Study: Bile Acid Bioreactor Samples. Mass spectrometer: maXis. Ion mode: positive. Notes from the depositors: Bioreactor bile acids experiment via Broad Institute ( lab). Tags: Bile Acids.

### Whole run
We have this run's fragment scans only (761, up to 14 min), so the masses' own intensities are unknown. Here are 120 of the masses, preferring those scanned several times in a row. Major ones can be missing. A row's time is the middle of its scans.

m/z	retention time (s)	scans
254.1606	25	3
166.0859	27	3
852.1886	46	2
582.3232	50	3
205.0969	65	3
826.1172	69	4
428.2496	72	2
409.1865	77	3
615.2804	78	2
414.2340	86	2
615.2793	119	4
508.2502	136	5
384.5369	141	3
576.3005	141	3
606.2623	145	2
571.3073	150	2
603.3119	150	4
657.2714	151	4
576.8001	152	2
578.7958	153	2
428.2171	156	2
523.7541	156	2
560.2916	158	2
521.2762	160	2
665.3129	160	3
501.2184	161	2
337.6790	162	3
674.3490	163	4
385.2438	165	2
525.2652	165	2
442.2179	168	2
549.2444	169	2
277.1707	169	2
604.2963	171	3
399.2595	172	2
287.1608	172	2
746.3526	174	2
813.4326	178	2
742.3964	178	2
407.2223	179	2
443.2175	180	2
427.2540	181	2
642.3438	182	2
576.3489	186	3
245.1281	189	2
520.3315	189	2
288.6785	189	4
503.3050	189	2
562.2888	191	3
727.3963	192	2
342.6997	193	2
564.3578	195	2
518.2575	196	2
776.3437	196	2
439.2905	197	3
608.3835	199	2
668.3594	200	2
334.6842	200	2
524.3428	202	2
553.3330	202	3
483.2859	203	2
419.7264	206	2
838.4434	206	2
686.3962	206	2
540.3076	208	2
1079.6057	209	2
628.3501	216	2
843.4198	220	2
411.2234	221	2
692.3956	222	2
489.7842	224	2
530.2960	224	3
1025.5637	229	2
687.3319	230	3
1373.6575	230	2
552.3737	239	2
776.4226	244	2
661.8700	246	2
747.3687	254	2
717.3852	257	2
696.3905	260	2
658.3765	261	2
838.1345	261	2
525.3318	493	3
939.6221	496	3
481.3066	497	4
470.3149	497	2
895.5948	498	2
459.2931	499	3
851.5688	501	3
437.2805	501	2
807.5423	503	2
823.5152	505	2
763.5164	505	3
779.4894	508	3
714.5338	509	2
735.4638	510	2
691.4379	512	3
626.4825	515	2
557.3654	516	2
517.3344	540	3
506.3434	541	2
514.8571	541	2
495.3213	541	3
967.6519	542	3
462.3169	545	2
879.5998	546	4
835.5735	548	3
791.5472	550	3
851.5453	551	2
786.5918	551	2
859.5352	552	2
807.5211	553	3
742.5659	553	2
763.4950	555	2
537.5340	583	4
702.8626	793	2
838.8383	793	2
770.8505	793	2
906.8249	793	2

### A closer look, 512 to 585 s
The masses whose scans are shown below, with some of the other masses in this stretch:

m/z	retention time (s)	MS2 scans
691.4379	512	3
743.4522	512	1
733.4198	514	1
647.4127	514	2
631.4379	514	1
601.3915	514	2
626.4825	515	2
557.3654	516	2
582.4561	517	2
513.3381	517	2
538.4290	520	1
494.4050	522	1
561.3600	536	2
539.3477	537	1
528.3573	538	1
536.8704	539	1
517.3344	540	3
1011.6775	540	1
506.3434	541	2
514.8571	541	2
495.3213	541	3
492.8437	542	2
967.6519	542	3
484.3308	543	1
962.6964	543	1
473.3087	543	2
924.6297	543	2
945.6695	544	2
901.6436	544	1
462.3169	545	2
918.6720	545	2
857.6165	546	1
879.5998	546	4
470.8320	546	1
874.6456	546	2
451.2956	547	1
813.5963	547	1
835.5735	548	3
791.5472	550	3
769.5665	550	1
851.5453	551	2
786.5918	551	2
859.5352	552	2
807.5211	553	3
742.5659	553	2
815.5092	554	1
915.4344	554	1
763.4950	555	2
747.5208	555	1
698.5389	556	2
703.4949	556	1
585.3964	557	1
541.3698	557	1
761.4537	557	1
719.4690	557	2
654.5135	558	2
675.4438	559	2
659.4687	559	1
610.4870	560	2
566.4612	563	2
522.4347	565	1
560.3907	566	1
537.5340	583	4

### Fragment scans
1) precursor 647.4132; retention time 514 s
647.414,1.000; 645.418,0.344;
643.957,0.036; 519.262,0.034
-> Ion formula probably C32H64KO10+. Another ion of the same compound would help confirm this.

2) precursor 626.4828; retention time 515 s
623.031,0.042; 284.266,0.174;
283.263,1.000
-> [M+NH4]+ of C32H64O10; a weak lead is CCCCCCCCCCCCCCCC(=O)OCCOCCOCCOCCOCCOCCOCCOCCO or something close to it. Likely class: Fatty Acyls.
Annotated peaks:
- 283.263 C18H35O2+

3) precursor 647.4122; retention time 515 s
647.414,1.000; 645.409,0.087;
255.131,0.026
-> Appears at about the same time as scan 2, and together they fit one molecule, C32H64O10, as [M+NH4]+ there and [M+K]+ here. So this ion is probably C32H64KO10+.

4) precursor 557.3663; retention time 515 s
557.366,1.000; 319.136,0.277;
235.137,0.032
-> [M+Na]+ of C28H54O9; a weak lead is CCCCCCCCCCCCCCCC(=O)OCCOCCOCCOCCOCCOCC(=O)O or something close to it. A better scan would help confirm this.

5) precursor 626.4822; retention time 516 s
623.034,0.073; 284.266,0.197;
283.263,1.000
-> [M+NH4]+ of C32H64O10; a weak lead is CCCCCCCCCCCCCCCC(=O)OCCOCCOCCOCCOCCOCCOCCOCCO or something close to it. Likely class: Fatty Acyls.
Annotated peaks:
- 283.263 C18H35O2+

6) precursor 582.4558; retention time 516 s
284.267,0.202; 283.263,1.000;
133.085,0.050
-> [M+NH4]+ of C30H60O9; probably CCCCCCCCCCCCCCCC(=O)OCCOCCOCCOCCOCCOCCOCCO or a near isomer.
Annotated peaks:
- 283.263 C18H35O2+
- 133.085 C6H13O3+

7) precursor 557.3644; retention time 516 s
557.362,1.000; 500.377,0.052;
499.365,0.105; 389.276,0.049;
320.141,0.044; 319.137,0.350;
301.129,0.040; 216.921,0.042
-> [M+Na]+ of C28H54O9; probably CCCCCCCCCCCCCCCC(=O)OCCOCCOCCOCCOCCOCC(=O)O or a near isomer.

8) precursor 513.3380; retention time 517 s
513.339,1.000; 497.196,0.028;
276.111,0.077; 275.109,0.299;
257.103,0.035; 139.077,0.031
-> [M+Na]+ of C26H50O8; probably CCCCCCCCCCCCCCCC(=O)OCCOCCOCCOCCOCC(=O)O or a near isomer. A better scan would help confirm this.
Annotated peaks:
- 513.339 precursor
- 257.103 C12H17O6+
- 139.077 C8H11O2+

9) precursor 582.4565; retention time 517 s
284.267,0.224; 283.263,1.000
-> [M+NH4]+ of C30H60O9; probably CCCCCCCCCCCCCCCC(=O)OCCOCCOCCOCCOCCOCCOCCO or a near isomer.
Annotated peaks:
- 283.263 C18H35O2+

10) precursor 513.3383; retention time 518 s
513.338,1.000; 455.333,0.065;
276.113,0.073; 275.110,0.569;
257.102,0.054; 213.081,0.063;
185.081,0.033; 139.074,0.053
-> [M+Na]+ of C26H50O8; probably CCCCCCCCCCCCCCCC(=O)OCCOCCOCCOCCOCC(=O)O or a near isomer.
Annotated peaks:
- 513.338 precursor
- 185.081 C9H13O4+

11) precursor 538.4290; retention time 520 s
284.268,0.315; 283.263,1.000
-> [M+NH4]+ of C28H56O8; probably CCCCCCCCCCCCCCCC(=O)OCCOCCOCCOCCOCCOCCO or a near isomer.
Annotated peaks:
- 283.263 C18H35O2+

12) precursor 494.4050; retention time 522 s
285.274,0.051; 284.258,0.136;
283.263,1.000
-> Ion formula C26H56NO7+; adduct and structure open. A better scan would help confirm this. Some main peaks are unassigned, so the spectrum may be mixed.

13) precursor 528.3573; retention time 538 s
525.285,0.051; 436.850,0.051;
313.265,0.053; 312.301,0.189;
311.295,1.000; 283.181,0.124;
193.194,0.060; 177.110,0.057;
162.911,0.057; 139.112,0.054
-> Ion formula probably C25H54NO8S+.
Annotated peaks:
- 311.295 C20H39O2+
- 193.194 C14H25+
- 177.110 C8H17O4+
- 139.112 C9H15O+
Chance of each structure for C25H50O8S [M+NH4]+:
- CCCCCCCCCCCCCCCCCC(=O)OCCOCC(O)COCCS(=O)(=O)O (in silico): 0.15
- not listed: 0.85

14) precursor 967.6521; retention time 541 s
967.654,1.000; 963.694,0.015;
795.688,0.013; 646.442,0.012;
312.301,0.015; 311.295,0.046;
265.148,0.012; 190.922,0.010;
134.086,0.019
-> Ion formula probably C48H96NaO17+. Another ion of the same compound would help confirm this.

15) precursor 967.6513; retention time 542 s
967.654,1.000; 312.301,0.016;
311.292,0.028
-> C48H96NaO17+; most likely C48H96O17 as [M+Na]+. No structure assigned. Another ion of the same compound would help confirm this.
Annotated peaks:
- 967.654 precursor
- 311.292 C20H39O2+

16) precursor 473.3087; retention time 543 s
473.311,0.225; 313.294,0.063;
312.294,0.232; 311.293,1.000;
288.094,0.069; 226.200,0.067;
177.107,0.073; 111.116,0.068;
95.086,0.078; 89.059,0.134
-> Fragments with one fitting formula: 111.116 C8H15+, 95.086 C7H11+, 89.059 C4H9O2+. Formula: undetermined. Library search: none.

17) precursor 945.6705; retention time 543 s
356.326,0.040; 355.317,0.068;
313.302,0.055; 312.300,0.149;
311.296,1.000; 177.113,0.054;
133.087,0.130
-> Comes out with scan 15, and together they fit one molecule, C48H96O17, as [M+Na]+ there and [M+H]+ here. So this ion is probably C48H97O17+.
Annotated peaks:
- 355.317 C22H43O3+
- 311.296 C20H39O2+
- 177.113 C8H17O4+
- 133.087 C6H13O3+

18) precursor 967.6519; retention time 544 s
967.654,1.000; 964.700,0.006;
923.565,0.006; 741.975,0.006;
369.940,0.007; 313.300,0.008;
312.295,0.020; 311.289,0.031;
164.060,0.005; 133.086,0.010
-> Ion formula probably C48H96NaO17+. Another ion of the same compound would help confirm this.

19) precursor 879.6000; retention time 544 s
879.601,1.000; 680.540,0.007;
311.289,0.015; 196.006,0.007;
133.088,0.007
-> Ion formula probably C44H88NaO15+. Another ion of the same compound would help confirm this.

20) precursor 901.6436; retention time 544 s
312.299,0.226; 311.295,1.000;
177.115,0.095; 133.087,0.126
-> Ion formula probably C46H93O16+.
Annotated peaks:
- 311.295 C20H39O2+
- 133.087 C6H13O3+
Chance of each structure for C46H92O16 [M+H]+:
- CCCCCCCCCCCCCCCCCC(=O)OCCOCCOCCOCCOCCOCCOCCOCCOCCOCCOCCOCCOCCOCCO: 0.49
- not listed: 0.51

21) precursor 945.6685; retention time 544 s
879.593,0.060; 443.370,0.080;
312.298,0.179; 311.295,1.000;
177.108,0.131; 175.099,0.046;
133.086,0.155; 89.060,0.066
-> Comes out with scan 15, and together they fit one molecule, C48H96O17, as [M+Na]+ there and [M+H]+ here. So this ion is probably C48H97O17+.
Annotated peaks:
- 311.295 C20H39O2+
- 133.086 C6H13O3+
- 89.060 C4H9O2+
Chance of each structure for C48H96O17 [M+H]+:
- CCCCCCCCCCCCCCCCCC(=O)OCCOCCOCCOCCOCCOCCOCCOCCOCCOCCOCCOCCOCCOCCOCCO (in silico): 0.19
- not listed: 0.81

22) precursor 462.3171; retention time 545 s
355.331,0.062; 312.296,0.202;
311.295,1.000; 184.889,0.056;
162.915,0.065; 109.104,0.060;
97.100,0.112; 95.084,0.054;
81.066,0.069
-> Ion formula probably C27H44NO5+. A better scan would help confirm this.
Annotated peaks:
- 311.295 C20H39O2+ loss of C7H5NO3
- 97.100 C7H13+
- 95.084 C7H11+
Chance of each structure for C27H40O5 [M+NH4]+:
- CC1CCC2(OC1)OC1CC3C4CCC5CC(O)CCC5(C)C4C(=O)C(=O)C3(C)C1C2C: 0.06
- Nummularogenin, CC1CCC2(OC1)OC1CC3C4CCC5CC(O)C(=O)CC5(C)C4CC(=O)C3(C)C1C2C: 0.04
- not listed: 0.90

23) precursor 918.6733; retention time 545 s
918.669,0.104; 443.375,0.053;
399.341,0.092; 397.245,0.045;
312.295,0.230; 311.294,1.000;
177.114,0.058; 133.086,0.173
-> [M+NH4]+ of C46H92O16; a weak lead is CCCCCCCCCCCCCCCCCC(=O)OCCOCCOCCOCCOCCOCCOCCOCCOCCOCCOCCOCCOCCOCCO or something close to it.
Annotated peaks:
- 918.669 precursor
- 443.375 C26H51O5+
- 397.245 C18H37O9+
- 311.294 C20H39O2+
- 133.086 C6H13O3+

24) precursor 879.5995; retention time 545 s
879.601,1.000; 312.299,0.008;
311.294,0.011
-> Ion formula probably C44H88NaO15+. Another ion of the same compound would help confirm this.
Annotated peaks:
- 879.601 precursor
- 311.294 C20H39O2+

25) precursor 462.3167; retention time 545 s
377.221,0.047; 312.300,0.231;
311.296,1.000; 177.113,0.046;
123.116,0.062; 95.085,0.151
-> Ion formula probably C27H44NO5+. A better scan would help confirm this.
Annotated peaks:
- 311.296 C20H39O2+ loss of C7H5NO3
- 123.116 C9H15+
- 95.085 C7H11+
Chance of each structure for C27H40O5 [M+NH4]+:
- CC1CCC2(OC1)OC1CC3C4CCC5CC(O)CCC5(C)C4C(=O)C(=O)C3(C)C1C2C: 0.06
- Nummularogenin, CC1CCC2(OC1)OC1CC3C4CCC5CC(O)C(=O)CC5(C)C4CC(=O)C3(C)C1C2C: 0.04
- not listed: 0.90

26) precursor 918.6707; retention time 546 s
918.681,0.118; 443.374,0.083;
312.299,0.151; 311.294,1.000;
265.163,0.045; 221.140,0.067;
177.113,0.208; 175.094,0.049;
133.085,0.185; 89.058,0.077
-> [M+NH4]+ of C46H92O16; a weak lead is CCCCCCCCCCCCCCCCCC(=O)OCCOCCOCCOCCOCCOCCOCCOCCOCCOCCOCCOCCOCCOCCO or something close to it.
Annotated peaks:
- 918.681 precursor
- 443.374 C26H51O5+
- 311.294 C20H39O2+
- 265.163 C12H25O6+
- 177.113 C8H17O4+
- 133.085 C6H13O3+
- 89.058 C4H9O2+

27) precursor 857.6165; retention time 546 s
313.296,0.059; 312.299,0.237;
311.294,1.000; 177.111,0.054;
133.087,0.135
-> Ion formula probably C44H89O15+.
Annotated peaks:
- 311.294 C20H39O2+
- 177.111 C8H17O4+
- 133.087 C6H13O3+

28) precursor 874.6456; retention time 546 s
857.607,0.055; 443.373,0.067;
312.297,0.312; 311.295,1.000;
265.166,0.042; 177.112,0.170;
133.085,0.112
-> C44H92NO15+; most likely C44H88O15 as [M+NH4]+. No structure assigned. A better scan would help confirm this.
Annotated peaks:
- 443.373 C26H51O5+
- 311.295 C20H39O2+
- 265.166 C12H25O6+
- 177.112 C8H17O4+
- 133.085 C6H13O3+
Chance of each structure for C44H88O15 [M+NH4]+:
- CCCCCCCCCCCCCCCCCC(=O)OCCOCCOCCOCCOCCOCCOCCOCCOCCOCCOCCOCCOCCO (in silico): 0.16
- not listed: 0.84

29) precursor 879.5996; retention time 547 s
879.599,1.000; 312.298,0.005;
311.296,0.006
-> Comes out with scan 28, and the two masses fit one molecule, C44H88O15, as [M+NH4]+ there and [M+Na]+ here. So this ion is probably C44H88NaO15+.
Annotated peaks:
- 879.599 precursor
- 311.296 C20H39O2+

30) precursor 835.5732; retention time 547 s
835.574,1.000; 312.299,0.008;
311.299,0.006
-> [M+Na]+ of C42H84O14; a weak lead is CCCCCCCCCCCCCCCCCC(=O)OCCOCCOCCOCCOCCOCCOCCOCCOCCOCCOCCOCCO or something close to it. Another ion of the same compound would help confirm this.

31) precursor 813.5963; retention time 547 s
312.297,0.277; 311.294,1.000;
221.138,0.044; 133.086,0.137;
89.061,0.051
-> Appears at about the same time as scan 30, and the two masses fit one molecule, C42H84O14, as [M+Na]+ there and [M+H]+ here. [M+H]+ of C42H84O14; a weak lead is CCCCCCCCCCCCCCCCCC(=O)OCCOCCOCCOCCOCCOCCOCCOCCOCCOCCOCCOCCO or something close to it.
Annotated peaks:
- 311.294 C20H39O2+
- 221.138 C10H21O5+
- 133.086 C6H13O3+
- 89.061 C4H9O2+

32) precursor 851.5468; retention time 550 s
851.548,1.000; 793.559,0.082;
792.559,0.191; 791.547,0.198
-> Appears at about the same time as scan 30, and the two masses fit one molecule, C42H84O14, as [M+Na]+ there and [M+K]+ here. So this ion is probably C42H84KO14+.

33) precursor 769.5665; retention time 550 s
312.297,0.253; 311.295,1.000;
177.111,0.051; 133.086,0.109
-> [M+H]+ of C40H80O13; a weak lead is CCCCCCCCCCCCCCCCCC(=O)OCCOCCOCCOCCOCCOCCOCCOCCOCCOCCOCCO or something close to it.
Annotated peaks:
- 311.295 C20H39O2+
- 177.111 C8H17O4+
- 133.086 C6H13O3+

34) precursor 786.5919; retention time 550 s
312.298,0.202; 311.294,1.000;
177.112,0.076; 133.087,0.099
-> Elutes with scan 33, and the two masses fit one molecule, C40H80O13, as [M+H]+ there and [M+NH4]+ here. [M+NH4]+ of C40H80O13; a weak lead is CCCCCCCCCCCCCCCCCC(=O)OCCOCCOCCOCCOCCOCCOCCOCCOCCOCCOCCO or something close to it.
Annotated peaks:
- 311.294 C20H39O2+
- 177.112 C8H17O4+
- 133.087 C6H13O3+

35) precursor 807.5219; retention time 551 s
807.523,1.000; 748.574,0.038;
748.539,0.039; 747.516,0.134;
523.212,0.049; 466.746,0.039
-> Appears at about the same time as scan 33, and the two masses fit one molecule, C40H80O13, as [M+H]+ there and [M+K]+ here. So this ion is probably C40H80KO13+.

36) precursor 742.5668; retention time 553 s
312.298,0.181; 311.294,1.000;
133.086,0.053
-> [M+NH4]+ of C38H76O12; a weak lead is CCCCCCCCCCCCCCCCCC(=O)OCCOCCOCCOCCOCCOCCOCCOCCOCCOCCO or something close to it. Likely class: Fatty Acyls.
Annotated peaks:
- 311.294 C20H39O2+
- 133.086 C6H13O3+

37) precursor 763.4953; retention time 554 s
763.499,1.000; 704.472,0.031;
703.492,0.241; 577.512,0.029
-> Comes out with scan 36, and together they fit one molecule, C38H76O12, as [M+NH4]+ there and [M+K]+ here. So this ion is probably C38H76KO12+.

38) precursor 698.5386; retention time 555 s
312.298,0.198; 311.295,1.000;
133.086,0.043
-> [M+NH4]+ of C36H72O11; a weak lead is CCCCCCCCCCCCCCCCCC(=O)OCCOCCOCCOCCOCCOCCOCCOCCOCCO or something close to it.
Annotated peaks:
- 311.295 C20H39O2+
- 133.086 C6H13O3+

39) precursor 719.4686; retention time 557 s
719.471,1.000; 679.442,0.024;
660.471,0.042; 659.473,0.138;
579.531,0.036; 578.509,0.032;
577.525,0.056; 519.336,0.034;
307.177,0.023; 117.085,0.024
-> Comes out with scan 38, and together they fit one molecule, C36H72O11, as [M+NH4]+ there and [M+K]+ here. The ion is then C36H72KO11+.

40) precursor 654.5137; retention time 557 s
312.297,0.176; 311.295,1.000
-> [M+NH4]+ of C34H68O10; probably CCCCCCCCCCCCCCCCCC(=O)OCCOCCOCCOCCOCCOCCOCCOCCO or a near isomer. Likely class: Fatty Acyls.
Annotated peaks:
- 311.295 C20H39O2+

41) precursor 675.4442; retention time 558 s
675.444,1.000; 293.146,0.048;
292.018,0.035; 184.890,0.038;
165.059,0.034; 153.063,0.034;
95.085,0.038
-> Appears at about the same time as scan 40, and together they fit one molecule, C34H68O10, as [M+NH4]+ there and [M+K]+ here. The ion is then C34H68KO10+.

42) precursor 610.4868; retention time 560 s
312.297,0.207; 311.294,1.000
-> [M+NH4]+ of C32H64O9; a weak lead is CCCCCCCCCCCCCCCCCC(=O)OCCOCCOCCOCCOCCOCCOCCO or something close to it.
Annotated peaks:
- 311.294 C20H39O2+

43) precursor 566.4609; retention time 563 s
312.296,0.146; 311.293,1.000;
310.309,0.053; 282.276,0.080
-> [M+NH4]+ of C30H60O8; a weak lead is CCCCCCCCCCCCCCCCCC(=O)OCCOCCOCCOCCOCCOCCO or something close to it.
Annotated peaks:
- 311.293 C20H39O2+
- 310.309 C20H40NO+
- 282.276 C18H36NO+

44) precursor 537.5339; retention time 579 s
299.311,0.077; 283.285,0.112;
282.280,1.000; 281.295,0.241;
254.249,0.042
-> [M+H]+ of C34H68N2O2; a weak lead is N-[2-(hexadecanoylamino)ethyl]hexadecanamide, CCCCCCCCCCCCCCCC(=O)NCCNC(=O)CCCCCCCCCCCCCCC or something close to it.
Annotated peaks:
- 282.280 C18H36NO+
- 281.295 C18H37N2+
- 254.249 C16H32NO+

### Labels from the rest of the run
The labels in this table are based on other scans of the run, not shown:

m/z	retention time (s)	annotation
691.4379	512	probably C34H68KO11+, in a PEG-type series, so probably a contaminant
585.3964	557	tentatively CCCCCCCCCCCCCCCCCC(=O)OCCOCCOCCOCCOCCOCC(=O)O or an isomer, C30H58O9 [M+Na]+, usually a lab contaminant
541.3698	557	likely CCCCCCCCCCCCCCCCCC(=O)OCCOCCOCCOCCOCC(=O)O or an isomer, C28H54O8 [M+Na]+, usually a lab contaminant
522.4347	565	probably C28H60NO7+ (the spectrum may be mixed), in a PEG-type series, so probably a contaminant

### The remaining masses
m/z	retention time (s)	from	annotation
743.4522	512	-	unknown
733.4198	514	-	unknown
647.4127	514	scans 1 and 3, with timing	probably [M+K]+ of the molecule that gives 626.4825 (C32H64O10), usually a lab contaminant
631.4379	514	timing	probably [M+Na]+ of the molecule that gives 626.4825 (C32H64O10), usually a lab contaminant
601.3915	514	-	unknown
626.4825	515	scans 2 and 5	tentatively CCCCCCCCCCCCCCCC(=O)OCCOCCOCCOCCOCCOCCOCCOCCO or an isomer, C32H64O10 [M+NH4]+, usually a lab contaminant
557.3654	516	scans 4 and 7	likely CCCCCCCCCCCCCCCC(=O)OCCOCCOCCOCCOCCOCC(=O)O or an isomer, C28H54O9 [M+Na]+, usually a lab contaminant
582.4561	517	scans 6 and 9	likely CCCCCCCCCCCCCCCC(=O)OCCOCCOCCOCCOCCOCCOCCO or an isomer, C30H60O9 [M+NH4]+, usually a lab contaminant
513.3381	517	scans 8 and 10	likely CCCCCCCCCCCCCCCC(=O)OCCOCCOCCOCCOCC(=O)O or an isomer, C26H50O8 [M+Na]+, usually a lab contaminant
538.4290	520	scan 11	likely CCCCCCCCCCCCCCCC(=O)OCCOCCOCCOCCOCCOCCO or an isomer, C28H56O8 [M+NH4]+, usually a lab contaminant
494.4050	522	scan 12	probably C26H56NO7+ (the spectrum may be mixed), in a PEG-type series, so probably a contaminant
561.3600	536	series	likely an ethoxylated polymer, one of a series 44.026 Da apart in neutral mass
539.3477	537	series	likely an ethoxylated polymer, one of a series 44.026 Da apart in neutral mass
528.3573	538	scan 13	tentatively C25H54NO8S+
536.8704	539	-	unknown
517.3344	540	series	likely an ethoxylated polymer, one of a series 44.026 Da apart in neutral mass
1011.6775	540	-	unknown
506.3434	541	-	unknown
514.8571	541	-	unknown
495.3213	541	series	likely an ethoxylated polymer, one of a series 44.026 Da apart in neutral mass
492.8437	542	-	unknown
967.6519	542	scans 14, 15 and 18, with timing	probably [M+Na]+ of the molecule that gives 945.6695 (C48H96O17)
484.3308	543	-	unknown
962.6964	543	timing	probably [M+NH4]+ of the molecule that gives 945.6695 (C48H96O17)
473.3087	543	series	likely an ethoxylated polymer, one of a series 44.026 Da apart in neutral mass
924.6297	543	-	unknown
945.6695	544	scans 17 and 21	probably C48H96O17 [M+H]+
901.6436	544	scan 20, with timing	probably [M+H]+ of the molecule that gives 918.6720 (C46H92O16), usually a lab contaminant
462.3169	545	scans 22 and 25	tentatively C27H44NO5+
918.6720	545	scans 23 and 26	tentatively CCCCCCCCCCCCCCCCCC(=O)OCCOCCOCCOCCOCCOCCOCCOCCOCCOCCOCCOCCOCCOCCO or an isomer, C46H92O16 [M+NH4]+, usually a lab contaminant
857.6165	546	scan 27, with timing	probably [M+H]+ of the molecule that gives 874.6456 (C44H88O15)
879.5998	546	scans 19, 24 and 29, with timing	probably [M+Na]+ of the molecule that gives 874.6456 (C44H88O15)
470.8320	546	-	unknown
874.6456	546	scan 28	probably C44H88O15 [M+NH4]+
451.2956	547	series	likely an ethoxylated polymer, one of a series 44.026 Da apart in neutral mass
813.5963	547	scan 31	tentatively CCCCCCCCCCCCCCCCCC(=O)OCCOCCOCCOCCOCCOCCOCCOCCOCCOCCOCCOCCO or an isomer, C42H84O14 [M+H]+, usually a lab contaminant
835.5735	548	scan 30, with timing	probably [M+Na]+ of the molecule that gives 813.5963 (C42H84O14), usually a lab contaminant
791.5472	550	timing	probably [M+Na]+ of the molecule that gives 769.5665 (C40H80O13), usually a lab contaminant
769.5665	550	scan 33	tentatively CCCCCCCCCCCCCCCCCC(=O)OCCOCCOCCOCCOCCOCCOCCOCCOCCOCCOCCO or an isomer, C40H80O13 [M+H]+, usually a lab contaminant
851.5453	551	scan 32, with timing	probably [M+K]+ of the molecule that gives 813.5963 (C42H84O14), usually a lab contaminant
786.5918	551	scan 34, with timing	probably [M+NH4]+ of the molecule that gives 769.5665 (C40H80O13), usually a lab contaminant
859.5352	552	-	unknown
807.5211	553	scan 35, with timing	probably [M+K]+ of the molecule that gives 769.5665 (C40H80O13), usually a lab contaminant
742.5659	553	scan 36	tentatively CCCCCCCCCCCCCCCCCC(=O)OCCOCCOCCOCCOCCOCCOCCOCCOCCOCCO or an isomer, C38H76O12 [M+NH4]+, usually a lab contaminant
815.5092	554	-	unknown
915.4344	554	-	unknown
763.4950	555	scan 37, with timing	probably [M+K]+ of the molecule that gives 742.5659 (C38H76O12), usually a lab contaminant
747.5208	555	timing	probably [M+Na]+ of the molecule that gives 742.5659 (C38H76O12), usually a lab contaminant
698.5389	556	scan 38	tentatively CCCCCCCCCCCCCCCCCC(=O)OCCOCCOCCOCCOCCOCCOCCOCCOCCO or an isomer, C36H72O11 [M+NH4]+, usually a lab contaminant
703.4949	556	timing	probably [M+Na]+ of the molecule that gives 698.5389 (C36H72O11), usually a lab contaminant
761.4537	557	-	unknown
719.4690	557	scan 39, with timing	probably [M+K]+ of the molecule that gives 698.5389 (C36H72O11), usually a lab contaminant
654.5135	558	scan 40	likely CCCCCCCCCCCCCCCCCC(=O)OCCOCCOCCOCCOCCOCCOCCOCCO or an isomer, C34H68O10 [M+NH4]+, usually a lab contaminant
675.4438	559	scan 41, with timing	probably [M+K]+ of the molecule that gives 654.5135 (C34H68O10), usually a lab contaminant
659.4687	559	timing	probably [M+Na]+ of the molecule that gives 654.5135 (C34H68O10), usually a lab contaminant
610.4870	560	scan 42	tentatively CCCCCCCCCCCCCCCCCC(=O)OCCOCCOCCOCCOCCOCCOCCO or an isomer, C32H64O9 [M+NH4]+, usually a lab contaminant
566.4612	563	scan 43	tentatively CCCCCCCCCCCCCCCCCC(=O)OCCOCCOCCOCCOCCOCCO or an isomer, C30H60O8 [M+NH4]+, usually a lab contaminant
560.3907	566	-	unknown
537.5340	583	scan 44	tentatively N-[2-(hexadecanoylamino)ethyl]hexadecanamide or an isomer, C34H68N2O2 [M+H]+, usually a lab contaminant

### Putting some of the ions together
- At 515 s, 3 masses probably come from one molecule, tentatively CCCCCCCCCCCCCCCC(=O)OCCOCCOCCOCCOCCOCCOCCOCCO or an isomer (C32H64O10), usually a lab contaminant: 626.4825 [M+NH4]+, 631.4379 [M+Na]+ and 647.4127 [M+K]+.
- At 544 s, 3 masses probably come from one molecule, C48H96O17: 945.6695 [M+H]+, 967.6519 [M+Na]+ and 962.6964 [M+NH4]+.
- At 545 s, 2 masses probably come from one molecule, tentatively CCCCCCCCCCCCCCCCCC(=O)OCCOCCOCCOCCOCCOCCOCCOCCOCCOCCOCCOCCOCCOCCO or an isomer (C46H92O16), usually a lab contaminant: 918.6720 [M+NH4]+ and 901.6436 [M+H]+.
- At 546 s, 3 masses probably come from one molecule, C44H88O15: 874.6456 [M+NH4]+, 857.6165 [M+H]+ and 879.5998 [M+Na]+.
- At 547 s, 3 masses probably come from one molecule, tentatively CCCCCCCCCCCCCCCCCC(=O)OCCOCCOCCOCCOCCOCCOCCOCCOCCOCCOCCOCCO or an isomer (C42H84O14), usually a lab contaminant: 813.5963 [M+H]+, 835.5735 [M+Na]+ and 851.5453 [M+K]+.
- At 550 s, 4 masses probably come from one molecule, tentatively CCCCCCCCCCCCCCCCCC(=O)OCCOCCOCCOCCOCCOCCOCCOCCOCCOCCOCCO or an isomer (C40H80O13), usually a lab contaminant: 769.5665 [M+H]+, 791.5472 [M+Na]+, 786.5918 [M+NH4]+ and 807.5211 [M+K]+.
- At 553 s, 3 masses probably come from one molecule, tentatively CCCCCCCCCCCCCCCCCC(=O)OCCOCCOCCOCCOCCOCCOCCOCCOCCOCCO or an isomer (C38H76O12), usually a lab contaminant: 742.5659 [M+NH4]+, 747.5208 [M+Na]+ and 763.4950 [M+K]+.
- At 556 s, 3 masses probably come from one molecule, tentatively CCCCCCCCCCCCCCCCCC(=O)OCCOCCOCCOCCOCCOCCOCCOCCOCCO or an isomer (C36H72O11), usually a lab contaminant: 698.5389 [M+NH4]+, 703.4949 [M+Na]+ and 719.4690 [M+K]+.
- At 558 s, 3 masses probably come from one molecule, likely CCCCCCCCCCCCCCCCCC(=O)OCCOCCOCCOCCOCCOCCOCCOCCO or an isomer (C34H68O10), usually a lab contaminant: 654.5135 [M+NH4]+, 659.4687 [M+Na]+ and 675.4438 [M+K]+.